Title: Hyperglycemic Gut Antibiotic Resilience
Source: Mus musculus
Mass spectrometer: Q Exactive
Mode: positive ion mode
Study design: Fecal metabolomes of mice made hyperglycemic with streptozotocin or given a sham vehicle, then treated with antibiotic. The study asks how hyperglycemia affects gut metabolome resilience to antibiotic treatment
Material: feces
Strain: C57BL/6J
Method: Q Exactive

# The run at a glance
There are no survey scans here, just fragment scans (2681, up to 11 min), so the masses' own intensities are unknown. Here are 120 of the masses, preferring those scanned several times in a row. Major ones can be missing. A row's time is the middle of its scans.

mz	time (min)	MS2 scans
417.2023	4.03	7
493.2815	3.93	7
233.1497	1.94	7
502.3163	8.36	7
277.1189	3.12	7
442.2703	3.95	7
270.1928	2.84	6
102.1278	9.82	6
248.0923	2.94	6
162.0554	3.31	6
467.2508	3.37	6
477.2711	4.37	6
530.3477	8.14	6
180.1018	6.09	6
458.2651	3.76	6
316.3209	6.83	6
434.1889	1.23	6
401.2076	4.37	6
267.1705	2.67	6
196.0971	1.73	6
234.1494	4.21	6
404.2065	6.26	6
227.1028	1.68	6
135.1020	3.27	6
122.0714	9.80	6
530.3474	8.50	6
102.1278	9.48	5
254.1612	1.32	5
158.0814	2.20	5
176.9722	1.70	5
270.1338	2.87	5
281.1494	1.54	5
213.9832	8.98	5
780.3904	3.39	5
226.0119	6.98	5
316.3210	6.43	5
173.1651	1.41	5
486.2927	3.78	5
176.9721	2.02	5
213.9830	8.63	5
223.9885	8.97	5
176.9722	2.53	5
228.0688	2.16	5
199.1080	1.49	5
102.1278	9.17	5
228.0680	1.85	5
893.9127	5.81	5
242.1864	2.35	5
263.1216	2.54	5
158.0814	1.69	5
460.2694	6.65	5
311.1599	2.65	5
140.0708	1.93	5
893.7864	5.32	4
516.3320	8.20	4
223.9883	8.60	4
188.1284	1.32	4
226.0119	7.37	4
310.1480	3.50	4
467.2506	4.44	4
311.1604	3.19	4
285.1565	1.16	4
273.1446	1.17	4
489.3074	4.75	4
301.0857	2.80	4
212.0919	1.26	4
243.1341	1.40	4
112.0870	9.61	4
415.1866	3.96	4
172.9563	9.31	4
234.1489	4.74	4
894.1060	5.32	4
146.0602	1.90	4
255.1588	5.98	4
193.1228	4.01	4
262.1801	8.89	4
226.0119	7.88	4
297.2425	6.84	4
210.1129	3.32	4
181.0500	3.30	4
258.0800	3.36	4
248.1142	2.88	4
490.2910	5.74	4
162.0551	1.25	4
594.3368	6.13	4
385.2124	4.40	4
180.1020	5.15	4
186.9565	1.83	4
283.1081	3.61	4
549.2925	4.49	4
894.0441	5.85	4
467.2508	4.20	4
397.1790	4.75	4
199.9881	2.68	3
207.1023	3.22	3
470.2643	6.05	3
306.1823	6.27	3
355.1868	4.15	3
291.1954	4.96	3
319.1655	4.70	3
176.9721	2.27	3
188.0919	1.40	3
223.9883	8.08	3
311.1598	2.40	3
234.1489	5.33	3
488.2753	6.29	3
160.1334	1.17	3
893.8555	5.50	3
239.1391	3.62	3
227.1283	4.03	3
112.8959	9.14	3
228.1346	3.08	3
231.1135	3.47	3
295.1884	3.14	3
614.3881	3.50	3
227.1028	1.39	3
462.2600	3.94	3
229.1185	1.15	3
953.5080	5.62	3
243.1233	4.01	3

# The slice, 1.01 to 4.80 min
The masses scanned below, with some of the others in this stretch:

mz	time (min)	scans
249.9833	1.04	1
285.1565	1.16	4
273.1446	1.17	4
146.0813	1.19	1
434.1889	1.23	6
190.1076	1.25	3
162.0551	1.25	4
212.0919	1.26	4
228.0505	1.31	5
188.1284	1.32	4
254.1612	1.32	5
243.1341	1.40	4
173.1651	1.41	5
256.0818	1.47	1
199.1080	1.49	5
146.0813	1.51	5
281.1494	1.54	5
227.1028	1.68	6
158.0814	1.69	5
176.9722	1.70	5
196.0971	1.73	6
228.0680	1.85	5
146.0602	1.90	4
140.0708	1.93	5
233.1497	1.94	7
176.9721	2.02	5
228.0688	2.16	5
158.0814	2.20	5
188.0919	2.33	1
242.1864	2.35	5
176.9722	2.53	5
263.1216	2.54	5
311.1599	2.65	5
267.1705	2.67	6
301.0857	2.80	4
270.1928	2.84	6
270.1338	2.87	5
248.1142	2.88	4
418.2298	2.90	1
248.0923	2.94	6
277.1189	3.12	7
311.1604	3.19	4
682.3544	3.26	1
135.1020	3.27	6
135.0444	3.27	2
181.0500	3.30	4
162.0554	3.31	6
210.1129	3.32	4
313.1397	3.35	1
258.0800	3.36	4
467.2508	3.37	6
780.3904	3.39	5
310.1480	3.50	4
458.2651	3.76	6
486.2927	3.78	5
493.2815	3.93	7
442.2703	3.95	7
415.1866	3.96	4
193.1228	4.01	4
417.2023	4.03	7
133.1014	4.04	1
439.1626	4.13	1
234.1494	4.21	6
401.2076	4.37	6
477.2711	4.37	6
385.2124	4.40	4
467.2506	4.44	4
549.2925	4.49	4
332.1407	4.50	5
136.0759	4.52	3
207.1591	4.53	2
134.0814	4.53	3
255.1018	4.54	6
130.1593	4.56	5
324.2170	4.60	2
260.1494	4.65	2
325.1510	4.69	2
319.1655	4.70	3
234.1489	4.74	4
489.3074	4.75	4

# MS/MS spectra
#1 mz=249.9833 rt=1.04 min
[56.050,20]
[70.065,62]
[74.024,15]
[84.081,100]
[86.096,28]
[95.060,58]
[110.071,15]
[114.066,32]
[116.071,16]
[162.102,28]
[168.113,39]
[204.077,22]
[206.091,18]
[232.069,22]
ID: Unassigned.

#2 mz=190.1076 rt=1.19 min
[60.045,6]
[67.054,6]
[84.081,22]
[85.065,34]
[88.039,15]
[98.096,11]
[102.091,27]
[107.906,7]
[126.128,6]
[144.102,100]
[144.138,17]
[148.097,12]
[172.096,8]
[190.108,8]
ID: Peaks explained: 148.097 C6H14NO3+, 144.102 C7H14NO2+, 102.091 C5H12NO+, 88.039 C3H6NO2+, 85.065 C5H9O+, 84.081 C5H10N+. Ion formula C8H16NO4+; adduct and structure open. Likely class: Carboxylic acids and derivatives.

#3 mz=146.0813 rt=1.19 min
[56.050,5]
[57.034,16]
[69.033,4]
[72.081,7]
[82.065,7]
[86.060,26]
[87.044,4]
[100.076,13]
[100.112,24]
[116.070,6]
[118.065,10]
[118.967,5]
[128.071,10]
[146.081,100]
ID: Ion formula C6H12NO3+; adduct and structure open.

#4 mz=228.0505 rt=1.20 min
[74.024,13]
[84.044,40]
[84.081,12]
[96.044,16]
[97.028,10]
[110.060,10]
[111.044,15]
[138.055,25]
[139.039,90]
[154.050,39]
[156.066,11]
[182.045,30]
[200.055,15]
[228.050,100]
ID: Ion formula C9H10NO6+; adduct and structure open. Likely class: Carboxylic acids and derivatives.

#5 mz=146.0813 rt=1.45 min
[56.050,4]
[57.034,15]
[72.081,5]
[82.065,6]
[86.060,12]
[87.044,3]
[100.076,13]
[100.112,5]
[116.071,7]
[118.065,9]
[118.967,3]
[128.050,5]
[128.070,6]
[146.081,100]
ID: Ion C6H12NO3+, likely [M+H]+ of C6H11NO3; structure open.

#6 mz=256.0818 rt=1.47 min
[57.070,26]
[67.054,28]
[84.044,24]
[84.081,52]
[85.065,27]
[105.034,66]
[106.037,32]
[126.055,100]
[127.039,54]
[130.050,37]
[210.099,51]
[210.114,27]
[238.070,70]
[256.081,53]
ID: Ion formula C11H14NO6+; adduct and structure open.

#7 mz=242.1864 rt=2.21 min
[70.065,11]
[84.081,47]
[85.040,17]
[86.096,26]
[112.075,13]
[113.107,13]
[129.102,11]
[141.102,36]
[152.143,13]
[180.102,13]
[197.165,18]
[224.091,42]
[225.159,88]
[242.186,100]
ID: Mass differences fit NH3 to 225.159, CH3NO to 197.165. Ion C12H24N3O2+, likely [M+H]+ of C12H23N3O2; structure open.
Chance of each structure for C12H23N3O2 [M+H]+: 3-(4-aminobutyl)-6-(2-methylpropyl)piperazine-2,5-dione, CC(C)CC1NC(=O)C(CCCCN)NC1=O, p=40% | 3-(4-aminobutyl)-6-[(2S)-butan-2-yl]piperazine-2,5-dione, CCC(C)C1NC(=O)C(CCCCN)NC1=O (in silico), p=10% | something else, p=50%

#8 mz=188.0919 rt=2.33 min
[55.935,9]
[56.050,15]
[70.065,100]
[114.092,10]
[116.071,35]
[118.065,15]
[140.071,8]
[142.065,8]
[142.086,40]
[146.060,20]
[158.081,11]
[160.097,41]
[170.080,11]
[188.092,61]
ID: Ion C8H14NO4+, likely [M+H]+ of C8H13NO4; structure open.

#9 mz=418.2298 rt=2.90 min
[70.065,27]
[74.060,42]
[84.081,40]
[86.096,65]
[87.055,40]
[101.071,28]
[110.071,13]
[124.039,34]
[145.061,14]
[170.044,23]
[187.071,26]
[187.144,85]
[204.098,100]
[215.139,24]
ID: Fragment formulas: 204.098 C7H14N3O4+, 187.144 C9H19N2O2+, 87.055 C3H7N2O+, 86.096 C5H12N+, 84.081 C5H10N+, 74.060 C3H8NO+. Ion C17H32N5O7+, likely [M+H]+ of C17H31N5O7; structure open. Likely class: Polypeptides.
Chance of each structure for C17H31N5O7 [M+H]+: CC(C)CC(NC(=O)C(N)C(C)O)C(=O)NC(CC(N)=O)C(=O)NC(C)C(=O)O (in silico), p=10% | CCC(C)C(NC(=O)C(N)C(C)O)C(=O)NC(CC(N)=O)C(=O)NC(C)C(=O)O (in silico), p=4% | something else, p=86%

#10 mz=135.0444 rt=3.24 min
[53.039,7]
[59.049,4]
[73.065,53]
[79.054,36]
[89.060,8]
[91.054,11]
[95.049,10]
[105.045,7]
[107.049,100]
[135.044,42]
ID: Ion formula C8H7O2+; adduct and structure open.

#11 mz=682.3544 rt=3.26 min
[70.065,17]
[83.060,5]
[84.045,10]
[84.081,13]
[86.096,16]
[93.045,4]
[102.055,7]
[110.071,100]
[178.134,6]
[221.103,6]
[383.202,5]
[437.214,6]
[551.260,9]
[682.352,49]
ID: Ion C29H48N9O10+, likely [M+H]+ of C29H47N9O10; structure open. Likely class: Polypeptides.

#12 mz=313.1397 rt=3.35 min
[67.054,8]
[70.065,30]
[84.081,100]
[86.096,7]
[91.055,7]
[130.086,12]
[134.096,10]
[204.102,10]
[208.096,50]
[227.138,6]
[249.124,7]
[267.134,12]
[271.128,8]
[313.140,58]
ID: Fragments: 267.134 C13H19N2O4+, 208.096 C11H14NO3+, 84.081 C5H10N+, 70.065 C4H8N+. Ion C14H21N2O6+, likely [M+H]+ of C14H20N2O6; structure open.
Chance of each structure for C14H20N2O6 [M+H]+: CC(=O)NC(CCCCNC=C1C(=O)CCOC1=O)C(=O)O (in silico), p=5% | CC(=O)NC(CCCCn1cc(O)c(=O)cc1CO)C(=O)O (in silico), p=5% | something else, p=90%

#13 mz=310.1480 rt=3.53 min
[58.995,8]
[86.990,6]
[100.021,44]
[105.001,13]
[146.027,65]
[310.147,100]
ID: Formula C16H23NO3S ([M+H]+), rings plus double bonds: 6. No structure assigned.

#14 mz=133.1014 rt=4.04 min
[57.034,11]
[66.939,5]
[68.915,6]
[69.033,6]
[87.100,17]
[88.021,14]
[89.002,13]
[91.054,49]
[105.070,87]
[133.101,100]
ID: Mass differences fit C2H4 to 105.070, C3H6 to 91.054. Ion formula C10H13+; adduct and structure open. This scan alone may not settle the call.

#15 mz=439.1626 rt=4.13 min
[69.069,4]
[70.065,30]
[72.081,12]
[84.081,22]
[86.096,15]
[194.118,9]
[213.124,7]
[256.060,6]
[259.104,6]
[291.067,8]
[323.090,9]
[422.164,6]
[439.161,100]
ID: Small ions: 86.096 C5H12N+, 84.081 C5H10N+, 72.081 C4H10N+, 70.065 C4H8N+, 69.069 C5H9+. Possible markers: 86.096 (leucine or isoleucine immonium), 84.081 (lysine or pipecolate immonium), 70.065 (proline immonium). Ranked ion formulas (unconfirmed): C22H23N4O6+ 0.11.

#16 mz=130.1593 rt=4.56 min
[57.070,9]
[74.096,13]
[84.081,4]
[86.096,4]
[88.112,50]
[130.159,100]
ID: Fragment formulas: 88.112 C5H14N+, 74.096 C4H12N+, 57.070 C4H9+. Ion formula C8H20N+; adduct and structure open. Likely class: Organonitrogen compounds.

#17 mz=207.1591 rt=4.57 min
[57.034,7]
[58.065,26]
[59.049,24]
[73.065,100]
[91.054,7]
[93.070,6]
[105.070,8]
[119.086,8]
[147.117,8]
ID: Ion C10H23O4+, likely [M+H]+ of C10H22O4; structure open. Likely class: Organooxygen compounds.
Chance of each structure for C10H22O4 [M+H]+: COCC(C)OCC(C)OCC(C)O, p=44% | 2-[2-(2-methoxypropoxy)propoxy]propan-1-ol, COC(C)COC(C)COC(C)CO, p=4% | something else, p=52%

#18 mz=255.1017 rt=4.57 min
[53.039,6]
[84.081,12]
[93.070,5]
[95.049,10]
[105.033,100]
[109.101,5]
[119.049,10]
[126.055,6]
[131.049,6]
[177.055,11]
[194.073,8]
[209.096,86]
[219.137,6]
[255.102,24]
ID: Losses: CH2O2 (formic acid (or H2O + CO)) to 209.096. Marker ions: 105.033 benzoyl. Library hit: Ketoprofen; C16H14O3; [M+H]+; CC(C(=O)O)c1cccc(C(=O)c2ccccc2)c1. Stereochemistry is not determined.

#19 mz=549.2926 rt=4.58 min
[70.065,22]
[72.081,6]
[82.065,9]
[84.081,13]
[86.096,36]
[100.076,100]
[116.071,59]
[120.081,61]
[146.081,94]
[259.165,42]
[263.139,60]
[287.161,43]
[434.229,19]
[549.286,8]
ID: Ion C27H41N4O8+, likely [M+H]+ of C27H40N4O8; structure open. Likely class: Carboxylic acids and derivatives.

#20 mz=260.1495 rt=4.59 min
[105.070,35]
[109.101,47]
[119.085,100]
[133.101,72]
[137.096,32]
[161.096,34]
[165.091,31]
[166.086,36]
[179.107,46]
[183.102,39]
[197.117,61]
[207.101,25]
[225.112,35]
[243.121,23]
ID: Peaks explained: 133.101 C10H13+, 119.085 C9H11+. Ion formula C12H22NO5+; adduct and structure open.

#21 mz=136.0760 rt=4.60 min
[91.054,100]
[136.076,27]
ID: Ion formula C8H10NO+; adduct and structure open.

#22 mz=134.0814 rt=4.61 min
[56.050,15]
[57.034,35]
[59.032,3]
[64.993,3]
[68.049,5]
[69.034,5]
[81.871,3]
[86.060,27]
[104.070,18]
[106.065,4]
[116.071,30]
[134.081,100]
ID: Fragment formulas: 116.071 C5H10NO2+, 57.034 C3H5O+. Ion C5H12NO3+, likely [M+H]+ of C5H11NO3; structure open.
Chance of each structure for C5H11NO3 [M+H]+: [4-(hydroxymethyl)-1,3-oxazolidin-4-yl]methanol, OCC1(CO)COCN1, p=30% | 6-amino-1,3-dioxepan-5-ol, NC1COCOCC1O, p=5% | something else, p=65%

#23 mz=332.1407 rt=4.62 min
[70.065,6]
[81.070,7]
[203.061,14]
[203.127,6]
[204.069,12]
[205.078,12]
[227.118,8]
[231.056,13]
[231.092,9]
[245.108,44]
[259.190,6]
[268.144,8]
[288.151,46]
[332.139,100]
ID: Ion C17H19FN3O3+, likely [M+H]+ of C17H18FN3O3; structure open. Likely class: Quinolines and derivatives.

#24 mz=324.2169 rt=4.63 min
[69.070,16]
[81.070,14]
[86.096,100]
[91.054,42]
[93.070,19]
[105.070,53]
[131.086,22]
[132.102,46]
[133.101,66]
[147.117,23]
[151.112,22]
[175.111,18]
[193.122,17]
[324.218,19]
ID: Formula C18H29NO4, ion [M+H]+. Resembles JA-L-Ile (CCC=CCC1C(=O)CCC1CC(=O)NC(C(=O)O)C(C)CC) but not peak for peak; possibly an isomer. (Carboxylic acids and derivatives)

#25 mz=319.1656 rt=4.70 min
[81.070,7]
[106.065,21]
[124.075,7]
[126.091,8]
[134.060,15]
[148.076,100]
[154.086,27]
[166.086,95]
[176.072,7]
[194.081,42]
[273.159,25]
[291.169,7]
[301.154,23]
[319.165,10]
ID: Ion C17H23N2O4+, likely [M+H]+ of C17H22N2O4; structure open.

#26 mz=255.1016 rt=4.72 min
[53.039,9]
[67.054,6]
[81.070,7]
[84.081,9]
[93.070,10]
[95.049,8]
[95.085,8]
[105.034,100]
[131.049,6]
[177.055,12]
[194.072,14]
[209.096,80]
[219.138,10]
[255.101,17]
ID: [M+H]+ of C16H14O3. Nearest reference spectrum Ketoprofen, CC(C(=O)O)c1cccc(C(=O)c2ccccc2)c1; the fit is partial, so an isomer is as likely. Belongs to Benzene and substituted derivatives.

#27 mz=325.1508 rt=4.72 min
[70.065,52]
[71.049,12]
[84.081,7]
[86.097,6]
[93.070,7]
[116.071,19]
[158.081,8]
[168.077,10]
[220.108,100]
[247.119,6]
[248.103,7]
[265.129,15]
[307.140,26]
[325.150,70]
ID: Fragments: 307.140 C14H19N4O4+, 265.129 C12H17N4O3+, 220.108 C11H14N3O2+, 116.071 C5H10NO2+, 71.049 C4H7O+, 70.065 C4H8N+. Ion C14H21N4O5+, likely [M+H]+ of C14H20N4O5; structure open. Likely class: Carboxylic acids and derivatives.

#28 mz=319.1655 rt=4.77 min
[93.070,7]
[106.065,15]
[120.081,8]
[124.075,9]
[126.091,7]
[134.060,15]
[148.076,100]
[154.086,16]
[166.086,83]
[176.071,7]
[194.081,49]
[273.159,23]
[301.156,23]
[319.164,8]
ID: Ion C17H23N2O4+, likely [M+H]+ of C17H22N2O4; structure open.

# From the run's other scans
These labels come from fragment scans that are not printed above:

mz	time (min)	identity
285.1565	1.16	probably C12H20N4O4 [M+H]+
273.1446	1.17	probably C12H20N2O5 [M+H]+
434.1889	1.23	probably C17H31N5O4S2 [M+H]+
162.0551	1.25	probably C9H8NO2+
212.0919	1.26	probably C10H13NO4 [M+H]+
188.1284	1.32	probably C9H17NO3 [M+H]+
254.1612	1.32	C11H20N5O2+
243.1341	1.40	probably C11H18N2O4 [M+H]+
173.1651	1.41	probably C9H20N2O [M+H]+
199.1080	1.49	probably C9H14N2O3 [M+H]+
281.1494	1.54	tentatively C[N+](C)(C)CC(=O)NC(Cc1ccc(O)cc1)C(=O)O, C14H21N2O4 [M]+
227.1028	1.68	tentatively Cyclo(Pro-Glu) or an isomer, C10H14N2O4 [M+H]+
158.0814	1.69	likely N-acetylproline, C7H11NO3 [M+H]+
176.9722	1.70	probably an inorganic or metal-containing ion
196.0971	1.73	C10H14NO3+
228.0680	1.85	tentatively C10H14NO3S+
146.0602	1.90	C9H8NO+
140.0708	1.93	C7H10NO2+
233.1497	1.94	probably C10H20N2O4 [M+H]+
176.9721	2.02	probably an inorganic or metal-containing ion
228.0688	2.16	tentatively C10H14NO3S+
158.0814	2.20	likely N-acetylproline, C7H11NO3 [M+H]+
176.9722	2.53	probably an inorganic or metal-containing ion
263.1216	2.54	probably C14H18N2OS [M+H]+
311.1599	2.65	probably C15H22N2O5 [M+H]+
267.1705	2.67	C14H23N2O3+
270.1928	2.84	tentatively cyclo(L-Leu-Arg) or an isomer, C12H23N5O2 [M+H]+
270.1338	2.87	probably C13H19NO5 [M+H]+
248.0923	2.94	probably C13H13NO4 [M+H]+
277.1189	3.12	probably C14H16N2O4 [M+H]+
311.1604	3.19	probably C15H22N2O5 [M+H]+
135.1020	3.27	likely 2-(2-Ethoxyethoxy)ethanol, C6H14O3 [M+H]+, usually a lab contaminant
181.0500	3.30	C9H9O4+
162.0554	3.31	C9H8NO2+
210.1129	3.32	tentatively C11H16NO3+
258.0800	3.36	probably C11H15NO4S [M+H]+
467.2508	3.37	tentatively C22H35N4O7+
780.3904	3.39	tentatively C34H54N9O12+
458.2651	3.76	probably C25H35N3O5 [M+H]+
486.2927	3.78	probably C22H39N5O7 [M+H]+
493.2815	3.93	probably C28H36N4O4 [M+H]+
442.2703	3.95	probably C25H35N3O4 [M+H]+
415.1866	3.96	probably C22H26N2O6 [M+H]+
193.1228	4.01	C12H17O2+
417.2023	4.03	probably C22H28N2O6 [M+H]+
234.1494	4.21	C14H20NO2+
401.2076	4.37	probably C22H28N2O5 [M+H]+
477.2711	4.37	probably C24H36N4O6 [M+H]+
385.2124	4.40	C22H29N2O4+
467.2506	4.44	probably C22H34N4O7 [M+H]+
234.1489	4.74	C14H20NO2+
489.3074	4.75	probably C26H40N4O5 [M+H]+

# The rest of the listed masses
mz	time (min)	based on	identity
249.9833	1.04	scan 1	unassigned
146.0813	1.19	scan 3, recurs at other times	C6H12NO3+ (perhaps background, or a peak's tail)
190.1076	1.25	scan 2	C8H16NO4+
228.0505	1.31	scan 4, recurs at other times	C9H10NO6+ (perhaps background, or a peak's tail)
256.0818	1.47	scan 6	C11H14NO6+
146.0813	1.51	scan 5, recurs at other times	probably C6H11NO3 [M+H]+ (perhaps background, or a peak's tail)
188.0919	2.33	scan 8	probably C8H13NO4 [M+H]+
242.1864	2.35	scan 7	probably C12H23N3O2 [M+H]+
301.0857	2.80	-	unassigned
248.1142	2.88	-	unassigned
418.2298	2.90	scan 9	probably C17H31N5O7 [M+H]+
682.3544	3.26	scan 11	probably C29H47N9O10 [M+H]+
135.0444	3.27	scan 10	C8H7O2+
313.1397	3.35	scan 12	probably C14H20N2O6 [M+H]+
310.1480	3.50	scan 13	probably C16H23NO3S [M+H]+
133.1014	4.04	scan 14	probably C10H13+
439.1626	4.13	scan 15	unassigned
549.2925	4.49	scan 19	probably C27H40N4O8 [M+H]+
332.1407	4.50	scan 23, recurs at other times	probably C17H18FN3O3 [M+H]+ (perhaps background, or a peak's tail)
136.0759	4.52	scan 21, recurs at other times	C8H10NO+ (perhaps background, or a peak's tail)
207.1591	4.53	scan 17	probably C10H22O4 [M+H]+
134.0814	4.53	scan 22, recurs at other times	probably C5H11NO3 [M+H]+ (perhaps background, or a peak's tail)
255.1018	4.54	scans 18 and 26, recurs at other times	putatively Ketoprofen, C16H14O3 [M+H]+ (perhaps background, or a peak's tail)
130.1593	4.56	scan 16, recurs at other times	C8H20N+ (perhaps background, or a peak's tail)
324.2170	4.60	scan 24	tentatively JA-L-Ile or an isomer, C18H29NO4 [M+H]+
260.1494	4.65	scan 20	C12H22NO5+
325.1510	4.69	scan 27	probably C14H20N4O5 [M+H]+
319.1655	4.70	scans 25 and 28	probably C17H22N2O4 [M+H]+